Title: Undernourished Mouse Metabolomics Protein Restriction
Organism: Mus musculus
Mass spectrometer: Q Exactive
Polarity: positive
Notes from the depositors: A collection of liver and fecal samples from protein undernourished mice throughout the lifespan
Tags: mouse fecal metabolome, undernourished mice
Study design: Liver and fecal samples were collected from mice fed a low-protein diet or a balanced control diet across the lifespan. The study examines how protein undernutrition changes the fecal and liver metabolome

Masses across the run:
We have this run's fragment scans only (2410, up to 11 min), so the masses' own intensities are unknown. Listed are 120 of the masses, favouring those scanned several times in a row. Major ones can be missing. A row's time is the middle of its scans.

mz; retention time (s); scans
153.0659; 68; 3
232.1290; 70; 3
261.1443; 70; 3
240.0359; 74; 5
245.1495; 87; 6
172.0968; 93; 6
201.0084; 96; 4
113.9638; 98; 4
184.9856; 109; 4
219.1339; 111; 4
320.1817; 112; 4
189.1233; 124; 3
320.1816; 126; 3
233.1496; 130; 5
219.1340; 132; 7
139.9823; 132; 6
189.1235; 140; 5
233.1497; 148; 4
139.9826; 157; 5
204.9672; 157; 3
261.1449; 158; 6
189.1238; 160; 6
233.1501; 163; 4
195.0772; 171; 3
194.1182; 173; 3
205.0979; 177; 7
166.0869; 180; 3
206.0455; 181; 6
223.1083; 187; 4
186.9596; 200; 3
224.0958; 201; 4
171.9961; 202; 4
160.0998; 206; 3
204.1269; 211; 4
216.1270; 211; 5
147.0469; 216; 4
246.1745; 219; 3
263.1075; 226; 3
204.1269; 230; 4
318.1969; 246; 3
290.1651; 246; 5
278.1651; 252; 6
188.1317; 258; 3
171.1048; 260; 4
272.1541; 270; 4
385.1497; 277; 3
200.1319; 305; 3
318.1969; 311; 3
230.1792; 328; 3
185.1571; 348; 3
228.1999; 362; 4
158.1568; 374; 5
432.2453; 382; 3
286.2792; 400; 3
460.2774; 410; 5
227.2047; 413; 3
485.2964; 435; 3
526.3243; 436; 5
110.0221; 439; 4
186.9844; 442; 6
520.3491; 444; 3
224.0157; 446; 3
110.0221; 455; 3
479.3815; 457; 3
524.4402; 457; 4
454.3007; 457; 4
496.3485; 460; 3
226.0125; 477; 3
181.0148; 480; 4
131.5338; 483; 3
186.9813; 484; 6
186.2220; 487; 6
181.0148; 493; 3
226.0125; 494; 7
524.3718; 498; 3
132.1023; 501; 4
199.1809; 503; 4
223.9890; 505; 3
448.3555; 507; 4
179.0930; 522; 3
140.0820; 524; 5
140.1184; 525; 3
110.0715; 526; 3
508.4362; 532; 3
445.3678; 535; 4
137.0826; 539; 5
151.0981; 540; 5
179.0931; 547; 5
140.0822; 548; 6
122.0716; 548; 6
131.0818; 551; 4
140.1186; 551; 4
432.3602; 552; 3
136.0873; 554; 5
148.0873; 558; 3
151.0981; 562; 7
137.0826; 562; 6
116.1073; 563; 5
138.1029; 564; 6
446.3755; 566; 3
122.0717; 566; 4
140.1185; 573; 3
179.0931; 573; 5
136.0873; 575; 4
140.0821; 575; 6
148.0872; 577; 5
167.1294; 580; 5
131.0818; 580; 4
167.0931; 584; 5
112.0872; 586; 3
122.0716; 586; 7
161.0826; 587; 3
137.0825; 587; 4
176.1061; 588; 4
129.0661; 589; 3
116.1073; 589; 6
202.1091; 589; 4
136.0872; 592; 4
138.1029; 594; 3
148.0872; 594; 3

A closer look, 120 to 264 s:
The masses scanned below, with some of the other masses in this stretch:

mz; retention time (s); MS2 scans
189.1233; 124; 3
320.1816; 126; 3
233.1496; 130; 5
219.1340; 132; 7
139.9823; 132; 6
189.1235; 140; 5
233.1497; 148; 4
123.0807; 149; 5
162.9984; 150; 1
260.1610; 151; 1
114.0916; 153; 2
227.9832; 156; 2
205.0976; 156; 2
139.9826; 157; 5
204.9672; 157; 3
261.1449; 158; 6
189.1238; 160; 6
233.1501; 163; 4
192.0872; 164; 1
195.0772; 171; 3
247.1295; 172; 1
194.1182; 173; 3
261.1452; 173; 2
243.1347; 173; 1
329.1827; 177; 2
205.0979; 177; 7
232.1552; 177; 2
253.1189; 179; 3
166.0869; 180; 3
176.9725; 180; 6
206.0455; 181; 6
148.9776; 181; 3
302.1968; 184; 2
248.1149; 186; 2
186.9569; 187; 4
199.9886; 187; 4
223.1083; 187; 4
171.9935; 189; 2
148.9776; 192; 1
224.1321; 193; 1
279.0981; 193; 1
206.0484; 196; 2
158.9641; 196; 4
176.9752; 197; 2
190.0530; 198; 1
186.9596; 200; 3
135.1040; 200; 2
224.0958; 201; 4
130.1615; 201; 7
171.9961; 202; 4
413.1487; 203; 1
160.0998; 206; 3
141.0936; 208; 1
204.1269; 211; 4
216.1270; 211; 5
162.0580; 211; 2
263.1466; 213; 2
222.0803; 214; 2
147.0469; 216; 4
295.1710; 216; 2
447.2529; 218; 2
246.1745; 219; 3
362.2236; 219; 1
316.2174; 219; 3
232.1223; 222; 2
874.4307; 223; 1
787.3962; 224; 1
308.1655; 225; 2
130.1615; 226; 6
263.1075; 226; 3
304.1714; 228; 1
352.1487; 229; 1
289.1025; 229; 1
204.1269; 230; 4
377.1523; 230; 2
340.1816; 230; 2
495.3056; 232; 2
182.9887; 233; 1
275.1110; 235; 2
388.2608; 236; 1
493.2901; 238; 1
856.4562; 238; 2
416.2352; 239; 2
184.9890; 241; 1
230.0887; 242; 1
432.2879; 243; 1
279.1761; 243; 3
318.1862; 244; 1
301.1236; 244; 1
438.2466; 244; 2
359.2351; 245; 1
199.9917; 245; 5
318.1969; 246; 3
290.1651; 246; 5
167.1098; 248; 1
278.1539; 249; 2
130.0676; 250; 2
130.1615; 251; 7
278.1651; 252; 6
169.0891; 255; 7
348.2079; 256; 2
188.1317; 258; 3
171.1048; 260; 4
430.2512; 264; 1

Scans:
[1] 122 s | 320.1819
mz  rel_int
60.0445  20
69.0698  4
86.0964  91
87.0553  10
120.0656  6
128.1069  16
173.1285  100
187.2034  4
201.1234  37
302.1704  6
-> C13H26N3O6+; most likely C13H25N3O6 as [M+H]+. No structure assigned. Class: Polypeptides.
Peak assignments: 302.1704 = C13H24N3O5+ loss of H2O; 201.1234 = C9H17N2O3+; 173.1285 = C8H17N2O2+; 128.1069 = C7H14NO+; 120.0656 = C4H10NO3+; 87.0553 = C3H7N2O+; 86.0964 = C5H12N+; 69.0698 = C5H9+; 60.0445 = C2H6NO+
Candidates for C13H25N3O6 [M+H]+, with the chance of each: Ser-Ile-Thr, CCC(C)C(NC(=O)C(N)CO)C(=O)NC(C(=O)O)C(C)O (0.43); Ser-Leu-Thr, CC(C)CC(NC(=O)C(N)CO)C(=O)NC(C(=O)O)C(C)O (0.07); not listed (0.50)

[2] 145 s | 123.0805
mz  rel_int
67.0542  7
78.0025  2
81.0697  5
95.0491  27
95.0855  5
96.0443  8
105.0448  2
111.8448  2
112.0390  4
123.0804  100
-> C8H11O+; most likely C8H10O as [M+H]+. No structure assigned.
Peak assignments: 123.0804 = C8H11O+ (precursor); 95.0855 = C7H11+ loss of CO; 95.0491 = C6H7O+ loss of C2H4; 81.0697 = C6H9+ loss of C2H2O; 67.0542 = C5H7+ loss of C3H4O
Candidates for C8H10O [M+H]+, with the chance of each: 4-Ethylphenol, CCc1ccc(O)cc1 (0.33); 2-Ethylphenol, CCc1ccccc1O (0.05); 3-Ethylphenol, CCc1cccc(O)c1 (0.05); not listed (0.57)

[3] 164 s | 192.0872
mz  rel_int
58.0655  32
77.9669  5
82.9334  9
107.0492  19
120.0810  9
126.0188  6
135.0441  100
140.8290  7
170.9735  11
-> By mass alone: 58.0655 C3H8N+.

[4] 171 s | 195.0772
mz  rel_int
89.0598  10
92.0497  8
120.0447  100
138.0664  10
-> C9H11N2O3+; most likely C9H10N2O3 as [M+H]+. No structure assigned.
Peak assignments: 120.0447 = C7H6NO+ loss of C2H5NO2; 92.0497 = C6H6N+

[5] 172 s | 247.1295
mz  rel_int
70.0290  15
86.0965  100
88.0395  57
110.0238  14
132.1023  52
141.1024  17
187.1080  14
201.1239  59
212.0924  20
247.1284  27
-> C10H19N2O5+; most likely C10H18N2O5 as [M+H]+. No structure assigned.
Peak assignments: 247.1284 = C10H19N2O5+ (precursor); 212.0924 = C10H14NO4+ loss of H2O + NH3; 201.1239 = C9H17N2O3+ loss of CH2O2; 187.1080 = C8H15N2O3+ loss of C2H4O2; 141.1024 = C7H13N2O+; 132.1023 = C6H14NO2+; 110.0238 = C5H4NO2+; 88.0395 = C3H6NO2+; 86.0965 = C5H12N+; 70.0290 = C3H4NO+
Candidates for C10H18N2O5 [M+H]+, with the chance of each: beta-Aspartylleucine, CC(C)CC(NC(=O)CC(N)C(=O)O)C(=O)O (0.43); Asp-Ile, CCC(C)C(NC(=O)C(N)CC(=O)O)C(=O)O (0.03); not listed (0.54)

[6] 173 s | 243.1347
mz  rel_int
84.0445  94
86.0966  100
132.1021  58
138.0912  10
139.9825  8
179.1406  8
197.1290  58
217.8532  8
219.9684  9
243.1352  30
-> Ion formula C11H19N2O4+; adduct and structure open.
Peak assignments: 243.1352 = C11H19N2O4+ (precursor); 197.1290 = C10H17N2O2+ loss of CH2O2; 138.0912 = C8H12NO+; 132.1021 = C6H14NO2+; 86.0966 = C5H12N+; 84.0445 = C4H6NO+

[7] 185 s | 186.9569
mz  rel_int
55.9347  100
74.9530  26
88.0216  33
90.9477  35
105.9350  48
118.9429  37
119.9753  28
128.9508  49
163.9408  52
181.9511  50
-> Likely inorganic or metal-containing ion.

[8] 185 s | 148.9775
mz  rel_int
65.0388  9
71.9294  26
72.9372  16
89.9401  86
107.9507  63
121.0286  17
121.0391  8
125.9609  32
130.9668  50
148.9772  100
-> Likely inorganic or metal-containing ion.

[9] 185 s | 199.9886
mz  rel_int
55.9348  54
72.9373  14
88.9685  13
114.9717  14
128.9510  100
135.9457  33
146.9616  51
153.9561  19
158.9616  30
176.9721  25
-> Likely inorganic or metal-containing ion.

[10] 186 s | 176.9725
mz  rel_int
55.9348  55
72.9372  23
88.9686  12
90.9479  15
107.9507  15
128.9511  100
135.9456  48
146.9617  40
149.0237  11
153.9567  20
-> Likely inorganic or metal-containing ion.

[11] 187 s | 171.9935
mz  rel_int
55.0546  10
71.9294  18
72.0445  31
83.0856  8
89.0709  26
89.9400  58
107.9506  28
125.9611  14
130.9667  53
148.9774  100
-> Likely inorganic or metal-containing ion.

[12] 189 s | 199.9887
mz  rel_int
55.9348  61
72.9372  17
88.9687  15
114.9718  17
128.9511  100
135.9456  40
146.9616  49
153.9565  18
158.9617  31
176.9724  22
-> Likely inorganic or metal-containing ion.

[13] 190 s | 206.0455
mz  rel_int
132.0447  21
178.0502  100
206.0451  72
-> Likely xanthurenic acid, O=C(O)c1cc(O)c2cccc(O)c2n1 (C10H7NO4, [M+H]+). Class: Quinolines and derivatives.
Peak assignments: 206.0451 = C10H8NO4+ (precursor); 178.0502 = C9H8NO3+ loss of CO; 132.0447 = C8H6NO+ loss of C2H2O3
Candidates for C10H7NO4 [M+H]+, with the chance of each: xanthurenic acid, O=C(O)c1cc(O)c2cccc(O)c2n1 (0.73); not listed (0.27)

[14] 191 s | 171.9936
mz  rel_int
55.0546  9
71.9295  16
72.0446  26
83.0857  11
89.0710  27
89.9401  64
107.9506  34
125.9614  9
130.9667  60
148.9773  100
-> Likely inorganic or metal-containing ion.

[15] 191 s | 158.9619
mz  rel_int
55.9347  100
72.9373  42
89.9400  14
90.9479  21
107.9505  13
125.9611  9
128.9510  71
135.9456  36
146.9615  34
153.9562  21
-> Likely salt cluster ion.

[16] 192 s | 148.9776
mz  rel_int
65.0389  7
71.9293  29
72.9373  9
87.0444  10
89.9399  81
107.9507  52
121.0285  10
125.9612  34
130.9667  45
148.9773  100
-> Likely inorganic or metal-containing ion.

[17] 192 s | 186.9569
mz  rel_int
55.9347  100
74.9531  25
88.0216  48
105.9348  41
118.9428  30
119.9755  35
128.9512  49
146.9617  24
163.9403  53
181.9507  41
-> Likely inorganic or metal-containing ion.

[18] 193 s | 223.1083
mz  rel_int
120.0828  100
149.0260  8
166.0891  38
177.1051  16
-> Ion formula C11H15N2O3+; adduct and structure open. A better scan would help confirm this. Some main peaks are unassigned, so the spectrum may be mixed.

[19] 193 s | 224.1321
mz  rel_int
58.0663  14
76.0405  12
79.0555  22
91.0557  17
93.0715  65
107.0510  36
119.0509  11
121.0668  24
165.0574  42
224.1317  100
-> Losses from the precursor: C3H9N to 165.0574.

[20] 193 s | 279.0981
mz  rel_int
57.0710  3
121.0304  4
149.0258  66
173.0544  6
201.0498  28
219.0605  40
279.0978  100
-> Tentative composition C13H15N2O5+. This spectrum alone may not be enough to confirm it.
Peak assignments: 279.0978 = C13H15N2O5+ (precursor); 201.0498 = C7H9N2O5+ loss of C6H6

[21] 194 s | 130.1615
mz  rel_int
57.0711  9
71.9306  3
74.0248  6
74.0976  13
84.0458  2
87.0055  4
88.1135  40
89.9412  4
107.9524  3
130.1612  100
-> Losses from the precursor: C3H6 to 88.1135, C4H8 to 74.0976.

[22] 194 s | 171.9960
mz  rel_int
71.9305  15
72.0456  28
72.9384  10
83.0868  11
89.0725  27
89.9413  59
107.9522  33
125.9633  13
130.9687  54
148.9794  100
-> Likely inorganic or metal-containing ion.

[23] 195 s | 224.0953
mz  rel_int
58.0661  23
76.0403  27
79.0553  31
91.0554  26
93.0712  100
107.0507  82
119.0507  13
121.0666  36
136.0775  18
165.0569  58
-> By mass alone: 76.0403 C2H6NO2+, 58.0661 C3H8N+.

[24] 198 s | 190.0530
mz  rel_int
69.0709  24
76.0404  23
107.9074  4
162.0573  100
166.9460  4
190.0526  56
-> Tentative composition C7H12NO3S+. This spectrum alone may not be enough to confirm it.

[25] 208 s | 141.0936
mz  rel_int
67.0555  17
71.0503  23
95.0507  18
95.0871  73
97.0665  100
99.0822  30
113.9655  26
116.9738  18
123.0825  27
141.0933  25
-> Losses from the precursor: H2O to 123.0825, C2H2O to 99.0822, CH2O2 to 95.0871, C2H6O to 95.0507.

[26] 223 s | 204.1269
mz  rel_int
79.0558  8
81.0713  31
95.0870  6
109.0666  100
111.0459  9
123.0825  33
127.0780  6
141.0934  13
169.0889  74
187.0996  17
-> Losses from the precursor: NH3 to 187.0996, H2O + NH3 to 169.0889.

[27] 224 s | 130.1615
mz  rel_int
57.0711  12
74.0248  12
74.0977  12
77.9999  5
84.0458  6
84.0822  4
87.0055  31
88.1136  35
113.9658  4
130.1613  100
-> Losses from the precursor: C3H6 to 88.1136, C4H8 to 74.0977.

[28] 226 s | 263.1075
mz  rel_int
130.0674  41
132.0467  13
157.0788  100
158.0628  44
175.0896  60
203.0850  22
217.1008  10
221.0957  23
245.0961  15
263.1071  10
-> Losses from the precursor: H2O to 245.0961, C2H2O to 221.0957, CH2O2 to 217.1008, C2H4O2 to 203.0850. Tentative formulas, best first: C10H19N2O4S+ 0.58. If right, neutral C10H18N2O4S, [M+H]+. If C10H19N2O4S+: peaks explained: 245.0961 C10H17N2O3S+, 221.0957 C8H17N2O3S+, 217.1008 C9H17N2O2S+, 203.0850 C8H15N2O2S+, 175.0896 C7H15N2OS+, 158.0628 C7H12NOS+, 157.0788 C7H13N2S+.

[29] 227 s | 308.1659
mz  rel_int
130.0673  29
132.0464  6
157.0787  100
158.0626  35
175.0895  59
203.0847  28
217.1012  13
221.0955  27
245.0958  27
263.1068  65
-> Losses from the precursor: C2H7N to 263.1068, C3H9NO2 to 217.1012.

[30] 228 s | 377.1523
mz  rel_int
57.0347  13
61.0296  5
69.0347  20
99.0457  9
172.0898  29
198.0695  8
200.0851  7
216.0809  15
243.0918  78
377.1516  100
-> Tentative formulas, best first: C19H22FN2O5+ 0.43.

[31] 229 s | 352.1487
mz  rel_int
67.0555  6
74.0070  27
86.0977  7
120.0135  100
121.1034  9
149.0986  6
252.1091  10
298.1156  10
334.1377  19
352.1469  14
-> Tentative composition C17H20F2N3O3+. A better scan would help confirm this.
Peak assignments: 352.1469 = C17H20F2N3O3+ (precursor); 334.1377 = C17H18F2N3O2+ loss of H2O; 298.1156 = C17H14F2N3+ loss of 3 H2O; 121.1034 = C6H14FO+

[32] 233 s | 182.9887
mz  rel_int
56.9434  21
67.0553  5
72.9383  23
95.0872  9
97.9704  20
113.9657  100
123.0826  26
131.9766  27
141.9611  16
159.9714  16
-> Likely inorganic or metal-containing ion.

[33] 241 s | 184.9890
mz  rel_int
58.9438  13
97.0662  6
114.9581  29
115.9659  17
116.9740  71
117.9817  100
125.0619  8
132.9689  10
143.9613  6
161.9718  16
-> Likely inorganic or metal-containing ion.

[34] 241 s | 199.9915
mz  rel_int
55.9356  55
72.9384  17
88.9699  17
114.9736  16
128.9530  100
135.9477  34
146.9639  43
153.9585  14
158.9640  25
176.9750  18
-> Likely inorganic or metal-containing ion.

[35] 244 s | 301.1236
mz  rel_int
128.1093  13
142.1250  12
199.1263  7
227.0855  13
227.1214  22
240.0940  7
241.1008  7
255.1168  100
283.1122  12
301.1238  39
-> Losses from the precursor: H2O to 283.1122, CH2O2 to 255.1168. Tentative formulas, best first: C13H21N2O4S+ 0.13.

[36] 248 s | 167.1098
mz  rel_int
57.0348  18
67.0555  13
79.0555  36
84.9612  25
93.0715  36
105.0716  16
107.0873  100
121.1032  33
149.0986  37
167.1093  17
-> Losses from the precursor: H2O to 149.0986, CH2O2 to 121.1032.

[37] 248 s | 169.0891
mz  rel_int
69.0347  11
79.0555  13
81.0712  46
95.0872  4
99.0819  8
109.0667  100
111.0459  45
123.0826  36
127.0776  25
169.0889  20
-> Losses from the precursor: C2H2O to 127.0776, CH2O2 to 123.0826, C2H4O2 to 109.0667.

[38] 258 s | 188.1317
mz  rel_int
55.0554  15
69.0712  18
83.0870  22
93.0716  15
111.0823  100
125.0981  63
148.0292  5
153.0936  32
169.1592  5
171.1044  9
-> Losses from the precursor: H2O + NH3 to 153.0936.

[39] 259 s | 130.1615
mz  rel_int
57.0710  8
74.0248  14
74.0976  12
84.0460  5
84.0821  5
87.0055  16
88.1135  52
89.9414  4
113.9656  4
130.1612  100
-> Losses from the precursor: C3H6 to 88.1135, C4H8 to 74.0976.

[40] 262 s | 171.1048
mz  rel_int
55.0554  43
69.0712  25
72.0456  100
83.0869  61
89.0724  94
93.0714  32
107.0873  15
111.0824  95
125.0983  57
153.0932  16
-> Losses from the precursor: H2O to 153.0932, CH2O2 to 125.0983, C2H4O2 to 111.0824.

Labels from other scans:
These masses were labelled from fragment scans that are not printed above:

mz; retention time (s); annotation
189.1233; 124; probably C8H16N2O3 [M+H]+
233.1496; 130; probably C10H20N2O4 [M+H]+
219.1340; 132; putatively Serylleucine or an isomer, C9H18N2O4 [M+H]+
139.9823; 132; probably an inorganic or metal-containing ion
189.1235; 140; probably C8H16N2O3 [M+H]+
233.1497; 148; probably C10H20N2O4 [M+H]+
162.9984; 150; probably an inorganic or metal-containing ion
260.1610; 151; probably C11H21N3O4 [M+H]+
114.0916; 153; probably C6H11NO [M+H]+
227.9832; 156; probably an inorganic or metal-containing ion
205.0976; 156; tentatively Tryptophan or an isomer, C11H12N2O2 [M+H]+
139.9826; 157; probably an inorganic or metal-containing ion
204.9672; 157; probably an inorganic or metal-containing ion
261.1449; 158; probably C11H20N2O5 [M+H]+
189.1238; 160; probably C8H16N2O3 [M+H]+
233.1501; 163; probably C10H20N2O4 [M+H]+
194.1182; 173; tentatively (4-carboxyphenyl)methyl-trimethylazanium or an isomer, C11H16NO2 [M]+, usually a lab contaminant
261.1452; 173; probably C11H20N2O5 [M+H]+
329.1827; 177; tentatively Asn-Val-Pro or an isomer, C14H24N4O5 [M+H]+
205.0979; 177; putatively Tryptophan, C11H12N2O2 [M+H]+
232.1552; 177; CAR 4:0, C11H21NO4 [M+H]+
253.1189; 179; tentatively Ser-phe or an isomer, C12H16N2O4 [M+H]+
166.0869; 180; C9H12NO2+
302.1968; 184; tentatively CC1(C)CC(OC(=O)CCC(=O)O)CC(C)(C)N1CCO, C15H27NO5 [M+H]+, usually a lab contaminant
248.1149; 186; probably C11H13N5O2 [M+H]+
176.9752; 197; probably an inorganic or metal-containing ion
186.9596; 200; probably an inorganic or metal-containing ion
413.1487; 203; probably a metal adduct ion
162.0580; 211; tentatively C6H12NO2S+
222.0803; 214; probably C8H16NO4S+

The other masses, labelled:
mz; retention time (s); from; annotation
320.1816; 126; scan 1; probably C13H25N3O6 [M+H]+
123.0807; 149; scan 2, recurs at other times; probably C8H10O [M+H]+ (perhaps background, or a peak's tail)
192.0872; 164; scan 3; unassigned
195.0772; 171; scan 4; probably C9H10N2O3 [M+H]+
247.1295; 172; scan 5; probably C10H18N2O5 [M+H]+
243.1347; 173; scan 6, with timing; probably [M+H-H2O]+ of the molecule that gives 261.1452 (C11H20N2O5)
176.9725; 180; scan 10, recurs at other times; probably an inorganic or metal-containing ion (perhaps background, or a peak's tail)
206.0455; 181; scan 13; likely xanthurenic acid, C10H7NO4 [M+H]+
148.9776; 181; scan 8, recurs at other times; probably an inorganic or metal-containing ion (perhaps background, or a peak's tail)
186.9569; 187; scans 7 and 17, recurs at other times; probably an inorganic or metal-containing ion (perhaps background, or a peak's tail)
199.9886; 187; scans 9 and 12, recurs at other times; probably an inorganic or metal-containing ion (perhaps background, or a peak's tail)
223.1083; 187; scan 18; probably C11H15N2O3+ (the spectrum may be mixed)
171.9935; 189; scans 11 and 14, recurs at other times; probably an inorganic or metal-containing ion (perhaps background, or a peak's tail)
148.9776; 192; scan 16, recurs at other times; probably an inorganic or metal-containing ion (perhaps background, or a peak's tail)
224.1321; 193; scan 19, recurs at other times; unassigned (perhaps background, or a peak's tail)
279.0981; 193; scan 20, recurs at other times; tentatively C13H15N2O5+ (perhaps background, or a peak's tail)
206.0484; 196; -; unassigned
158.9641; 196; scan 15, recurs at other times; probably a salt cluster ion (perhaps background, or a peak's tail)
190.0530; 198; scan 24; tentatively C7H12NO3S+
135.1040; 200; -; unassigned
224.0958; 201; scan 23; unassigned
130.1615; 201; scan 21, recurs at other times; unassigned (perhaps background, or a peak's tail)
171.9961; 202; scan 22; probably an inorganic or metal-containing ion
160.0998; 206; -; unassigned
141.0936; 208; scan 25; unassigned
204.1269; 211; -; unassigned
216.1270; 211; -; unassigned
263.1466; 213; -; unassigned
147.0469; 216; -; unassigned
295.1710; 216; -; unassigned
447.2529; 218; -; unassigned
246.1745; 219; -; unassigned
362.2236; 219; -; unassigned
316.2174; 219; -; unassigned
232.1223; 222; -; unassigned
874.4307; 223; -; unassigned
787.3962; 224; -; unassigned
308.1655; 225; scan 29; unassigned
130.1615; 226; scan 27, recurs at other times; unassigned (perhaps background, or a peak's tail)
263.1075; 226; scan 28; unassigned
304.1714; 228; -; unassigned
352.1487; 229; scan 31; tentatively C17H20F2N3O3+
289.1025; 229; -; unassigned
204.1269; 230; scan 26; unassigned
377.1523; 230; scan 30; unassigned
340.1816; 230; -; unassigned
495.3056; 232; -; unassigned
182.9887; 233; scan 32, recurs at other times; probably an inorganic or metal-containing ion (perhaps background, or a peak's tail)
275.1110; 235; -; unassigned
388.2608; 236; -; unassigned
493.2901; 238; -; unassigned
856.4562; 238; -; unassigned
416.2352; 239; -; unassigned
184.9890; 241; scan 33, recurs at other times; probably an inorganic or metal-containing ion (perhaps background, or a peak's tail)
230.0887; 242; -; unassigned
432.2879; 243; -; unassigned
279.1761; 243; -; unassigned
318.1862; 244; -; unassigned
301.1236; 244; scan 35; unassigned
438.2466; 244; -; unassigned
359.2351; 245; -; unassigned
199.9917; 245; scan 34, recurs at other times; probably an inorganic or metal-containing ion (perhaps background, or a peak's tail)
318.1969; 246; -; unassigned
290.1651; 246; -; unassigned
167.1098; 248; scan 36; unassigned
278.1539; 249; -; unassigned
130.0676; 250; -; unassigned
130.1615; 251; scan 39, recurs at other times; unassigned (perhaps background, or a peak's tail)
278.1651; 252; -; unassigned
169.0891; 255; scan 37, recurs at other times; unassigned (perhaps background, or a peak's tail)
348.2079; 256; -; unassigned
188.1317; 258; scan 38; unassigned
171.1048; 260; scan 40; unassigned
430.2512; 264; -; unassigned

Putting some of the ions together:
- At 173 s, 2 masses probably come from one molecule, C11H20N2O5: 261.1452 [M+H]+ and 243.1347 [M+H-H2O]+.